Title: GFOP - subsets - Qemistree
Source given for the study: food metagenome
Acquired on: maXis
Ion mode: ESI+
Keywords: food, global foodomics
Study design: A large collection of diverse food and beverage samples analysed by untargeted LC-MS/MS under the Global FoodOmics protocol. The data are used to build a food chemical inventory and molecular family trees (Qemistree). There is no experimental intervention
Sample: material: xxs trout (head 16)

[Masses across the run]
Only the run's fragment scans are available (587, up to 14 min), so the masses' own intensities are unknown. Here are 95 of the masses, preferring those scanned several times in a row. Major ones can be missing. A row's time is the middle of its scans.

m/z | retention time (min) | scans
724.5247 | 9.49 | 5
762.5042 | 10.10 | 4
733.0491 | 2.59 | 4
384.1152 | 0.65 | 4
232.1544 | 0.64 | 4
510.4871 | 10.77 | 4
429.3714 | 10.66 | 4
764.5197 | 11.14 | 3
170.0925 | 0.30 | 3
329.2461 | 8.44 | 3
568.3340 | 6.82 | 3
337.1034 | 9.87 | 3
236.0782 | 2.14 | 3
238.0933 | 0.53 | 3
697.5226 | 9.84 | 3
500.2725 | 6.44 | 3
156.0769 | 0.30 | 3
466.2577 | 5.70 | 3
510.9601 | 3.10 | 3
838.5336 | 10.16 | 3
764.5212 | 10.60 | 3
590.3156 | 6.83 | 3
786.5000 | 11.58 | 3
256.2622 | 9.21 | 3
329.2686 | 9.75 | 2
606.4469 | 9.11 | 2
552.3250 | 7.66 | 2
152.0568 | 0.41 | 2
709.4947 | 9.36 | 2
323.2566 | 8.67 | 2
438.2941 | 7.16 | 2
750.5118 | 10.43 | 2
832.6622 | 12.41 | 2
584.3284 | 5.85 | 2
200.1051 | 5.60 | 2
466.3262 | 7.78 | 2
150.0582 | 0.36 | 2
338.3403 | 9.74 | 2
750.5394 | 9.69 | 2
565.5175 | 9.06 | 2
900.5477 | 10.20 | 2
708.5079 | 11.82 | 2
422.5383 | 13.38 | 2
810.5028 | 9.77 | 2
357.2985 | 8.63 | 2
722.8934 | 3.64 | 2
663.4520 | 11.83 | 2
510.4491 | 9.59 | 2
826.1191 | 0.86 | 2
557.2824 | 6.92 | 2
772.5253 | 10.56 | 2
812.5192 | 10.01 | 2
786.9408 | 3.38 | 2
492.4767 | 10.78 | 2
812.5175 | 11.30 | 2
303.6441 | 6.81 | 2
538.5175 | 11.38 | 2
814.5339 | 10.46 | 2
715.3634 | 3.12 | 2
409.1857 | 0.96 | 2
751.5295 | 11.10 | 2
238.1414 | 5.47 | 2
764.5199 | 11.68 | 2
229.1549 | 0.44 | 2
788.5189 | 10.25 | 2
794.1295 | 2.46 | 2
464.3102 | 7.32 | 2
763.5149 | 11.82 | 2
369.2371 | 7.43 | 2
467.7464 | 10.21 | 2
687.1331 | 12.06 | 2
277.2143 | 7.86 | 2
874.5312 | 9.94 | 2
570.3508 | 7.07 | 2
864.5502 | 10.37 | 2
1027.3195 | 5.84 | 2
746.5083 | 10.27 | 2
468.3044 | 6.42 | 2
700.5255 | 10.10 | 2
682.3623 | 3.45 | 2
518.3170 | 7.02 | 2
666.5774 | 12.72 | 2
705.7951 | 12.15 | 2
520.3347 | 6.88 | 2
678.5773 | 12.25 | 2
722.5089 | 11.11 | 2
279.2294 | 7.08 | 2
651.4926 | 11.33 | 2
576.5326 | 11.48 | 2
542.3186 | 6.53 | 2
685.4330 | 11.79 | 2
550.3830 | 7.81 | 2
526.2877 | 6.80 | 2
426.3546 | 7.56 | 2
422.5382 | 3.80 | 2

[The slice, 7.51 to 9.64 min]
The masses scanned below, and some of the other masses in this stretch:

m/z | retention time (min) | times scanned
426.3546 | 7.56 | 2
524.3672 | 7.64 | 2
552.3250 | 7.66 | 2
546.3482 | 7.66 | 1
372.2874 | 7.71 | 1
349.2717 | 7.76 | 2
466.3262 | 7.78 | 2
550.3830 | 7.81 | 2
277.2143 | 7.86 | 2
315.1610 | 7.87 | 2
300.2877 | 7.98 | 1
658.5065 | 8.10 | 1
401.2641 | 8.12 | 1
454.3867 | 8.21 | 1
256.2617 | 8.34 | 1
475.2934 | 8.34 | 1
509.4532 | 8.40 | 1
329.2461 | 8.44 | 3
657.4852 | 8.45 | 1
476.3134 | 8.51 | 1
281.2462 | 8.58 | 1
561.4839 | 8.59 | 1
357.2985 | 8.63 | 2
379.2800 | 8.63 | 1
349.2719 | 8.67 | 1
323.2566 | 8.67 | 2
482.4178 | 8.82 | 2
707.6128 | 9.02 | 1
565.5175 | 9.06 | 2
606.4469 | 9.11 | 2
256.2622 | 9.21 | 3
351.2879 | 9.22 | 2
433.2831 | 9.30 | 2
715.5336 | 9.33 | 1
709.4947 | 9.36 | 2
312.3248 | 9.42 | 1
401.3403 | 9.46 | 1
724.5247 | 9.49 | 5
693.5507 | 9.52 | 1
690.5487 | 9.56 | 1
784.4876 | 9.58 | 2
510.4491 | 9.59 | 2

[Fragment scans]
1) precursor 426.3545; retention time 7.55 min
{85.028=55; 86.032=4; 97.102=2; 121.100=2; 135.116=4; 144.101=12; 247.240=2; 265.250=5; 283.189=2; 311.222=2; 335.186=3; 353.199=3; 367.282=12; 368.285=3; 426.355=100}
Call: CAR 18:1, C25H47NO4, [M+H]+; acylcarnitine by its class-specific fragments.
Assigned peaks: m/z 85.028 C4H5O2+; m/z 97.102 C7H13+; m/z 121.100 C9H13+; m/z 135.116 C10H15+; m/z 144.101 C7H14NO2+; m/z 247.240 C18H31+; m/z 265.250 C18H33O+; m/z 283.189 C16H27O4+; m/z 311.222 C18H31O4+; m/z 367.282 C22H39O4+ (loss of C3H9N); m/z 426.355 C25H48NO4+ (precursor)

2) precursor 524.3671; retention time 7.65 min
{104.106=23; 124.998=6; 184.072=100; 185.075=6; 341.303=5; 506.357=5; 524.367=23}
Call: LPC 18:0, C26H54NO7P, [M+H]+; lysophosphatidylcholine by its class-specific fragments.
Assigned peaks: m/z 104.106 C5H14NO+; m/z 124.998 C2H6O4P+; m/z 184.072 C5H15NO4P+; m/z 341.303 C21H41O3+; m/z 506.357 C26H53NO6P+ (loss of H2O); m/z 524.367 C26H55NO7P+ (precursor)

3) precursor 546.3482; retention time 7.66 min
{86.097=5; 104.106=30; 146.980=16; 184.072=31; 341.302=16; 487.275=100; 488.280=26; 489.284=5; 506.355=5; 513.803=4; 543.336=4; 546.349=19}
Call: Appears at about the same time as scan 2, and the two masses fit one molecule, C26H54NO7P, as [M+H]+ there and [M+Na]+ here. Tentative: LPC 18:0 (C26H54NO7P, [M+Na]+). Branching and the place of the chain on the backbone are not determined.
Assigned peaks: m/z 104.106 C5H14NO+; m/z 146.980 C2H5NaO4P+; m/z 341.302 C21H41O3+; m/z 487.275 C23H45NaO7P+ (loss of C3H9N)

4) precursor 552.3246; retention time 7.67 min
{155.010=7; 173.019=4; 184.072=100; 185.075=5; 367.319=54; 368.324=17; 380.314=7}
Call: Tentatively the lipid LPS 20:1 (C26H50NO9P, [M+H]+).
Assigned peaks: m/z 155.010 C3H8O5P+; m/z 173.019 C3H10O6P+; m/z 184.072 C5H15NO4P+; m/z 367.319 C23H43O3+; m/z 380.314 C23H42NO3+

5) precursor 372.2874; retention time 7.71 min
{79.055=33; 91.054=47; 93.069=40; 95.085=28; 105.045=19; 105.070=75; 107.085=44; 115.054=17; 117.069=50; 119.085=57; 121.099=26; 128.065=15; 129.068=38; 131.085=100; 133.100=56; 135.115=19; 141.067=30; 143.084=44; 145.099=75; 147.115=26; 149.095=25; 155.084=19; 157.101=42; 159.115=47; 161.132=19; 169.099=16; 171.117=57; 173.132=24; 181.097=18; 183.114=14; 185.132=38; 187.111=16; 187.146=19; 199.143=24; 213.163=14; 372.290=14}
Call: Composition C24H38NO2+; not identified further.
Assigned peaks: m/z 79.055 C6H7+; m/z 91.054 C7H7+; m/z 93.069 C7H9+; m/z 95.085 C7H11+; m/z 105.070 C8H9+; m/z 107.085 C8H11+; m/z 115.054 C9H7+; m/z 117.069 C9H9+; m/z 119.085 C9H11+; m/z 121.099 C9H13+; m/z 129.068 C10H9+; m/z 131.085 C10H11+; m/z 133.100 C10H13+; m/z 135.115 C10H15+; m/z 141.067 C11H9+; m/z 143.084 C11H11+; m/z 145.099 C11H13+; m/z 147.115 C11H15+; m/z 149.095 C10H13O+; m/z 155.084 C12H11+; m/z 157.101 C12H13+; m/z 159.115 C12H15+; m/z 161.132 C12H17+; m/z 169.099 C13H13+; m/z 171.117 C13H15+; m/z 173.132 C13H17+; m/z 183.114 C14H15+; m/z 185.132 C14H17+; m/z 187.111 C13H15O+; m/z 187.146 C14H19+; m/z 213.163 C16H21+; m/z 372.290 C24H38NO2+ (precursor)

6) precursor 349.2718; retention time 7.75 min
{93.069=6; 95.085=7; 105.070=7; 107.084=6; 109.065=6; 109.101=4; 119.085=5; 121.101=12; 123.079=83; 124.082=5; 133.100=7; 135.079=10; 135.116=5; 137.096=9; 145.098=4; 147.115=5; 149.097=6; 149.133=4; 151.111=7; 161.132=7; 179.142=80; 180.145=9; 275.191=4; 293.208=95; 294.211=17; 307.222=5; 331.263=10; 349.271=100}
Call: Composition C22H37O3+; not identified further.
Assigned peaks: m/z 93.069 C7H9+; m/z 95.085 C7H11+; m/z 105.070 C8H9+; m/z 107.084 C8H11+; m/z 109.065 C7H9O+; m/z 109.101 C8H13+; m/z 119.085 C9H11+; m/z 121.101 C9H13+; m/z 123.079 C8H11O+; m/z 133.100 C10H13+; m/z 135.079 C9H11O+; m/z 135.116 C10H15+; m/z 137.096 C9H13O+; m/z 147.115 C11H15+; m/z 149.097 C10H13O+; m/z 149.133 C11H17+; m/z 151.111 C10H15O+; m/z 161.132 C12H17+; m/z 179.142 C12H19O+; m/z 293.208 C18H29O3+ (loss of C4H8); m/z 307.222 C19H31O3+ (loss of C3H6); m/z 331.263 C22H35O2+ (loss of H2O); m/z 349.271 C22H37O3+ (precursor)

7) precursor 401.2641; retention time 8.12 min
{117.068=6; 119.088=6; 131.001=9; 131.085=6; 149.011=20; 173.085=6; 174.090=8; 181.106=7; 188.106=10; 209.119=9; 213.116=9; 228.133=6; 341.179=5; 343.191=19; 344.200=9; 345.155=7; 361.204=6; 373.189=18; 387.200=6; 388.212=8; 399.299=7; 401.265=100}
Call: Best ion formula, uncertain: C23H38NaO4+. A better scan would help confirm this.

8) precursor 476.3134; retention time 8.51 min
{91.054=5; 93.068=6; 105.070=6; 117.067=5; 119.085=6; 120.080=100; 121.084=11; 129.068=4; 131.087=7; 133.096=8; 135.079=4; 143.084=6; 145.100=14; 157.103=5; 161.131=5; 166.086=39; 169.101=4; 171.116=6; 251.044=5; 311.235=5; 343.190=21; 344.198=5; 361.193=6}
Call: Tentatively the lipid FA 22:6 amide of phenylalanine (C31H41NO3, [M+H]+).
Assigned peaks: m/z 91.054 C7H7+; m/z 93.068 C7H9+; m/z 105.070 C8H9+; m/z 119.085 C9H11+; m/z 120.080 C8H10N+; m/z 129.068 C10H9+; m/z 135.079 C9H11O+; m/z 143.084 C11H11+; m/z 145.100 C11H13+; m/z 161.131 C12H17+; m/z 166.086 C9H12NO2+; m/z 169.101 C13H13+; m/z 171.116 C13H15+; m/z 311.235 C22H31O+; m/z 344.198 C24H26NO+

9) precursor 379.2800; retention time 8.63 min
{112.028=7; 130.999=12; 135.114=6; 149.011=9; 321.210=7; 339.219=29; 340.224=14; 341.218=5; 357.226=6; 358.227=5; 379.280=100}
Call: Best ion formula, uncertain: C21H40NaO4+. A better scan would help confirm this.

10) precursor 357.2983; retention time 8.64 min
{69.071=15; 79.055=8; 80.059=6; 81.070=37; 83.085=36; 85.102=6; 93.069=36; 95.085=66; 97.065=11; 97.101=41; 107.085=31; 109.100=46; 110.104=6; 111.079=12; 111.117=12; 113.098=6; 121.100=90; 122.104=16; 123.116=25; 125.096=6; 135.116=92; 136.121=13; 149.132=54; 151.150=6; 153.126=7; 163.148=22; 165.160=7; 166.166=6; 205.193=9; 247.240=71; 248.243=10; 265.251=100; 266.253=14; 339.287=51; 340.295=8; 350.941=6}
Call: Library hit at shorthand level: MG 18:1 | C21H40O4 | [M+H]+. Double-bond position and branching are not determined. (monoacylglycerol).
Assigned peaks: m/z 81.070 C6H9+; m/z 83.085 C6H11+; m/z 85.102 C6H13+; m/z 93.069 C7H9+; m/z 95.085 C7H11+; m/z 97.065 C6H9O+; m/z 97.101 C7H13+; m/z 107.085 C8H11+; m/z 109.100 C8H13+; m/z 111.079 C7H11O+; m/z 111.117 C8H15+; m/z 121.100 C9H13+; m/z 123.116 C9H15+; m/z 125.096 C8H13O+; m/z 135.116 C10H15+; m/z 149.132 C11H17+; m/z 153.126 C10H17O+; m/z 163.148 C12H19+; m/z 247.240 C18H31+; m/z 265.251 C18H33O+ (loss of C3H8O3); m/z 339.287 C21H39O3+ (loss of H2O)

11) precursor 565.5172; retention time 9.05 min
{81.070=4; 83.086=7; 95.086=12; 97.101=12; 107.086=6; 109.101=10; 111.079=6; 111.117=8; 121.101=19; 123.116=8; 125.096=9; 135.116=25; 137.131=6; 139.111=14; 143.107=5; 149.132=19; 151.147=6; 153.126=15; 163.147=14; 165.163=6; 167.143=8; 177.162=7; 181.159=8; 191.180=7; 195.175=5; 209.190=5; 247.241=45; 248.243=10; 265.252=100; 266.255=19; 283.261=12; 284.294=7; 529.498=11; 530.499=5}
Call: Composition C36H69O4+; not identified further.
Assigned peaks: m/z 81.070 C6H9+; m/z 83.086 C6H11+; m/z 95.086 C7H11+; m/z 97.101 C7H13+; m/z 107.086 C8H11+; m/z 109.101 C8H13+; m/z 111.079 C7H11O+; m/z 111.117 C8H15+; m/z 121.101 C9H13+; m/z 123.116 C9H15+; m/z 125.096 C8H13O+; m/z 135.116 C10H15+; m/z 137.131 C10H17+; m/z 139.111 C9H15O+; m/z 143.107 C8H15O2+; m/z 149.132 C11H17+; m/z 151.147 C11H19+; m/z 153.126 C10H17O+; m/z 163.147 C12H19+; m/z 165.163 C12H21+; m/z 167.143 C11H19O+; m/z 177.162 C13H21+; m/z 181.159 C12H21O+; m/z 191.180 C14H23+; m/z 195.175 C13H23O+; m/z 209.190 C14H25O+; m/z 247.241 C18H31+; m/z 265.252 C18H33O+; m/z 283.261 C18H35O2+; m/z 529.498 C36H65O2+ (loss of 2 H2O)

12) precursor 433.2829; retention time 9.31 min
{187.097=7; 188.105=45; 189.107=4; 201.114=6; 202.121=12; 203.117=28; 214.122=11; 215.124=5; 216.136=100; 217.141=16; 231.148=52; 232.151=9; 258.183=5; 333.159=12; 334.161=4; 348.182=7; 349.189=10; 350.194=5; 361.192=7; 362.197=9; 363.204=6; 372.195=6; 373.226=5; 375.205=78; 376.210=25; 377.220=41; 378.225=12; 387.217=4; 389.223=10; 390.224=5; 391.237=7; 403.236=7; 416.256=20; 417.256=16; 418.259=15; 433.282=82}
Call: Likely CCOc1ccc2c(c1)C(C)=CC(C)(C)N2c1cc(OCC)cc2c1NC(C)(C)C=C2C (C28H36N2O2, [M+H]+). Class: Quinolines and derivatives.
Structure candidates for C28H36N2O2 [M+H]+, most likely first: CCOc1ccc2c(c1)C(C)=CC(C)(C)N2c1cc(OCC)cc2c1NC(C)(C)C=C2C: 72%; none of these: 28%
Assigned peaks: m/z 188.105 C12H14NO+; m/z 202.121 C13H16NO+; m/z 203.117 C12H15N2O+; m/z 214.122 C14H16NO+; m/z 216.136 C14H18NO+; m/z 231.148 C14H19N2O+; m/z 258.183 C17H24NO+; m/z 333.159 C21H21N2O2+; m/z 349.189 C22H25N2O2+ (loss of C6H12); m/z 361.192 C23H25N2O2+ (loss of C5H12); m/z 363.204 C23H27N2O2+ (loss of C5H10); m/z 373.226 C25H29N2O+ (loss of C3H8O); m/z 375.205 C24H27N2O2+ (loss of C4H10); m/z 377.220 C24H29N2O2+ (loss of C4H8); m/z 389.223 C25H29N2O2+ (loss of C3H8); m/z 391.237 C25H31N2O2+ (loss of C3H6); m/z 403.236 C26H31N2O2+ (loss of C2H6); m/z 416.256 C28H34NO2+ (loss of NH3); m/z 417.256 C27H33N2O2+ (loss of CH4); m/z 433.282 C28H37N2O2+ (precursor)

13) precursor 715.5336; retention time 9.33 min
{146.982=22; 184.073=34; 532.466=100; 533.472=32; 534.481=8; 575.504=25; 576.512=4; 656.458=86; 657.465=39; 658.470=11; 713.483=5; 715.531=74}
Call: Tentatively the lipid SM 34:2;O4 (C39H77N2O8P, [M+H-H2O]+).
Assigned peaks: m/z 146.982 C4H4O4P+; m/z 656.458 C36H67NO7P+ (loss of C3H9N); m/z 715.531 C39H76N2O7P+ (precursor)

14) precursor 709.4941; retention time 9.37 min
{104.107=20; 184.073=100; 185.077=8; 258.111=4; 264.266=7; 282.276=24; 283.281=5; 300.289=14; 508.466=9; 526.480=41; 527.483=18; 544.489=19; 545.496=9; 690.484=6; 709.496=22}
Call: Best ion formula, uncertain: C40H71NO7P+. What was isolated is the M+1 isotope of that ion.

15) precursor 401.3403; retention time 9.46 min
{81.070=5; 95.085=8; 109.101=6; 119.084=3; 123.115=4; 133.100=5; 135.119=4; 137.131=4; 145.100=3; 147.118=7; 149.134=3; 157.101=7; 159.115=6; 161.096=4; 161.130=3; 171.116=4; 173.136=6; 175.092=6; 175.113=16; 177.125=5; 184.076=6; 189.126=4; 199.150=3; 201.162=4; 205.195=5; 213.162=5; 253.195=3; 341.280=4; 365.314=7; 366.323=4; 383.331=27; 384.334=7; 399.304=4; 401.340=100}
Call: C27H45O2+; most likely C27H44O2 as [M+H]+. No structure assigned. Class: Steroids and steroid derivatives.
Structure candidates for C27H44O2 [M+H]+, most likely first: 7-Oxocholesterol, CC(C)CCCC(C)C1CCC2C3C(=O)C=C4CC(O)CCC4(C)C3CCC12C: 19%; CC(C)CCCC(C)C1CCC2C3C(C=O)=C4CC(O)CCC4(C)C3CCC12C: 11%; 5.alpha.Cholest-7-ene-3.beta.ol-6-one, CC(C)CCCC(C)C1CCC2C3=CC(=O)C4CC(O)CCC4(C)C3CCC21C: 9%; CC(C)CCCC(C)C1CCC2C3CC=C4CC(O)CC(=O)C4(C)C3CCC12C: 9%; CC(C)CCCC(C)C1CCC2C3C(=O)C4OC45CCCCC5(C)C3CCC12C: 8%; none of these: 44%
Assigned peaks: m/z 81.070 C6H9+; m/z 95.085 C7H11+; m/z 109.101 C8H13+; m/z 119.084 C9H11+; m/z 123.115 C9H15+; m/z 133.100 C10H13+; m/z 137.131 C10H17+; m/z 145.100 C11H13+; m/z 147.118 C11H15+; m/z 157.101 C12H13+; m/z 159.115 C12H15+; m/z 161.096 C11H13O+; m/z 161.130 C12H17+; m/z 171.116 C13H15+; m/z 175.113 C12H15O+; m/z 177.125 C12H17O+; m/z 189.126 C13H17O+; m/z 201.162 C15H21+; m/z 205.195 C15H25+; m/z 213.162 C16H21+; m/z 341.280 C24H37O+ (loss of C3H8O); m/z 365.314 C27H41+ (loss of 2 H2O); m/z 383.331 C27H43O+ (loss of H2O); m/z 401.340 C27H45O2+ (precursor)

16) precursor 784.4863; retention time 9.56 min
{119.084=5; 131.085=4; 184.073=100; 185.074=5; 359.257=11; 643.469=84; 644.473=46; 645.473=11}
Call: Composition C45H71NO8P+; not identified further. Class: Glycerophospholipids.
Assigned peaks: m/z 119.084 C9H11+; m/z 131.085 C10H11+; m/z 359.257 C23H35O3+; m/z 643.469 C43H63O4+; m/z 644.473 C39H67NO4P+

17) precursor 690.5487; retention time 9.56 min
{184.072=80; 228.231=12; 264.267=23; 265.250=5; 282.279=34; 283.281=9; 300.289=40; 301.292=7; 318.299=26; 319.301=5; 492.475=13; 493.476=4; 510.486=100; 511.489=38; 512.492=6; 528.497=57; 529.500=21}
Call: Losses from the precursor: C6H10O5 to 528.497, C6H12O6 to 510.486.

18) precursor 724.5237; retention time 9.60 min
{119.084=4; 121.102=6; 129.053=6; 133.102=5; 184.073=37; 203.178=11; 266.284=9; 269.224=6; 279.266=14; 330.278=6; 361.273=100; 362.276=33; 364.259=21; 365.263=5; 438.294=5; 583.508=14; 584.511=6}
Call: Composition C41H75NO7P+; not identified further.
Assigned peaks: m/z 119.084 C9H11+; m/z 121.102 C9H13+; m/z 129.053 C6H9O3+; m/z 133.102 C10H13+; m/z 203.178 C15H23+; m/z 266.284 C18H36N+; m/z 269.224 C20H29+; m/z 279.266 C19H35O+; m/z 330.278 C22H36NO+; m/z 361.273 C23H37O3+; m/z 438.294 C21H45NO6P+; m/z 583.508 C39H67O3+

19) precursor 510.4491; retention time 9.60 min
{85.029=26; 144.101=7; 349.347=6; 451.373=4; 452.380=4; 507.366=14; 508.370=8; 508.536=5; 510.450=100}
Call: Fragments are those of a acylcarnitine. Mass fits CAR 24:1, C31H59NO4, as [M+H]+.
Assigned peaks: m/z 85.029 C4H5O2+; m/z 144.101 C7H14NO2+; m/z 349.347 C24H45O+; m/z 451.373 C28H51O4+ (loss of C3H9N); m/z 510.450 C31H60NO4+ (precursor)

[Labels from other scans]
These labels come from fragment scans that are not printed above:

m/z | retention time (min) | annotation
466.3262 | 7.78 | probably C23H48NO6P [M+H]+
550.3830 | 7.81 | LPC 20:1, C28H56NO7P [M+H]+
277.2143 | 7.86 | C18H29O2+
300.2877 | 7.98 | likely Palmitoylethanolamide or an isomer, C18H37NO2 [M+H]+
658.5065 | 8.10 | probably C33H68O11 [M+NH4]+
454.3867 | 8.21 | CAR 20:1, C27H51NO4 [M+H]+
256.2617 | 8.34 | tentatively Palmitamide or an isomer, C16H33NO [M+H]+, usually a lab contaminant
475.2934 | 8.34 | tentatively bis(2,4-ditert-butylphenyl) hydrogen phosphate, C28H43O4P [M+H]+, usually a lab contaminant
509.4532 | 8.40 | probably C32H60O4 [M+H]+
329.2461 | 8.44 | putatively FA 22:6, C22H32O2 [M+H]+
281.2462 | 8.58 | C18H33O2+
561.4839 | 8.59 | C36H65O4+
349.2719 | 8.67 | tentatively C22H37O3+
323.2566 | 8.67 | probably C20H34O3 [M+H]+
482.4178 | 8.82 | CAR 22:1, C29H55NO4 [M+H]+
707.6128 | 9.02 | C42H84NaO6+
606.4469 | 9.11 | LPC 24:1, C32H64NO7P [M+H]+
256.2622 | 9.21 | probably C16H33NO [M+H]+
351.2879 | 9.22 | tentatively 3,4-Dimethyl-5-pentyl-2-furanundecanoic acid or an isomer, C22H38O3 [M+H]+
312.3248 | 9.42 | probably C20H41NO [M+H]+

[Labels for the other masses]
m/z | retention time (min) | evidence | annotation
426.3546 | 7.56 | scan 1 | CAR 18:1, C25H47NO4 [M+H]+
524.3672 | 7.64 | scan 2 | LPC 18:0, C26H54NO7P [M+H]+
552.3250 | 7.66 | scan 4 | tentatively LPS 20:1, C26H50NO9P [M+H]+
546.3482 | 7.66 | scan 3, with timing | probably [M+Na]+ of the molecule that gives 524.3672 (LPC 18:0)
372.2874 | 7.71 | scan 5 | C24H38NO2+
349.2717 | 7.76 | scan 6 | C22H37O3+
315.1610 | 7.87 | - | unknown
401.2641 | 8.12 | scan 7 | tentatively C23H38NaO4+
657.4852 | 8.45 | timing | probably [2M+H]+ of the molecule that gives 329.2461 (putatively FA 22:6)
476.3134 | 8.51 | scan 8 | tentatively FA 22:6 amide of phenylalanine, C31H41NO3 [M+H]+
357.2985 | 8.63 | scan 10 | putatively MG 18:1, C21H40O4 [M+H]+
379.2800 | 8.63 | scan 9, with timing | probably [M+Na]+ of the molecule that gives 357.2985 (putatively MG 18:1)
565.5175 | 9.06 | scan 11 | C36H69O4+
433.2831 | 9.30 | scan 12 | likely CCOc1ccc2c(c1)C(C)=CC(C)(C)N2c1cc(OCC)cc2c1NC(C)(C)C=C2C, C28H36N2O2 [M+H]+, usually a lab contaminant
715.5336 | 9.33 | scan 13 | tentatively SM 34:2;O4, C39H77N2O8P [M+H-H2O]+
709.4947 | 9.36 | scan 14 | perhaps an isotope peak of C40H71NO7P+
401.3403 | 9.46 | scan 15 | probably C27H44O2 [M+H]+
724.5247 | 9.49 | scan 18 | C41H75NO7P+
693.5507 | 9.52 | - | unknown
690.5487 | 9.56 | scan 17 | unknown
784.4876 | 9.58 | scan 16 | C45H71NO8P+
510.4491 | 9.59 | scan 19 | CAR 24:1, C31H59NO4 [M+H]+

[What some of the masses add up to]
- At 7.64 min, 2 masses probably come from one molecule, LPC 18:0 (C26H54NO7P): 524.3672 [M+H]+ and 546.3482 [M+Na]+.
- At 8.44 min, 2 masses probably come from one molecule, putatively FA 22:6 (C22H32O2): 329.2461 [M+H]+ and 657.4852 [2M+H]+.
- At 8.63 min, 2 masses probably come from one molecule, putatively MG 18:1 (C21H40O4): 357.2985 [M+H]+ and 379.2800 [M+Na]+.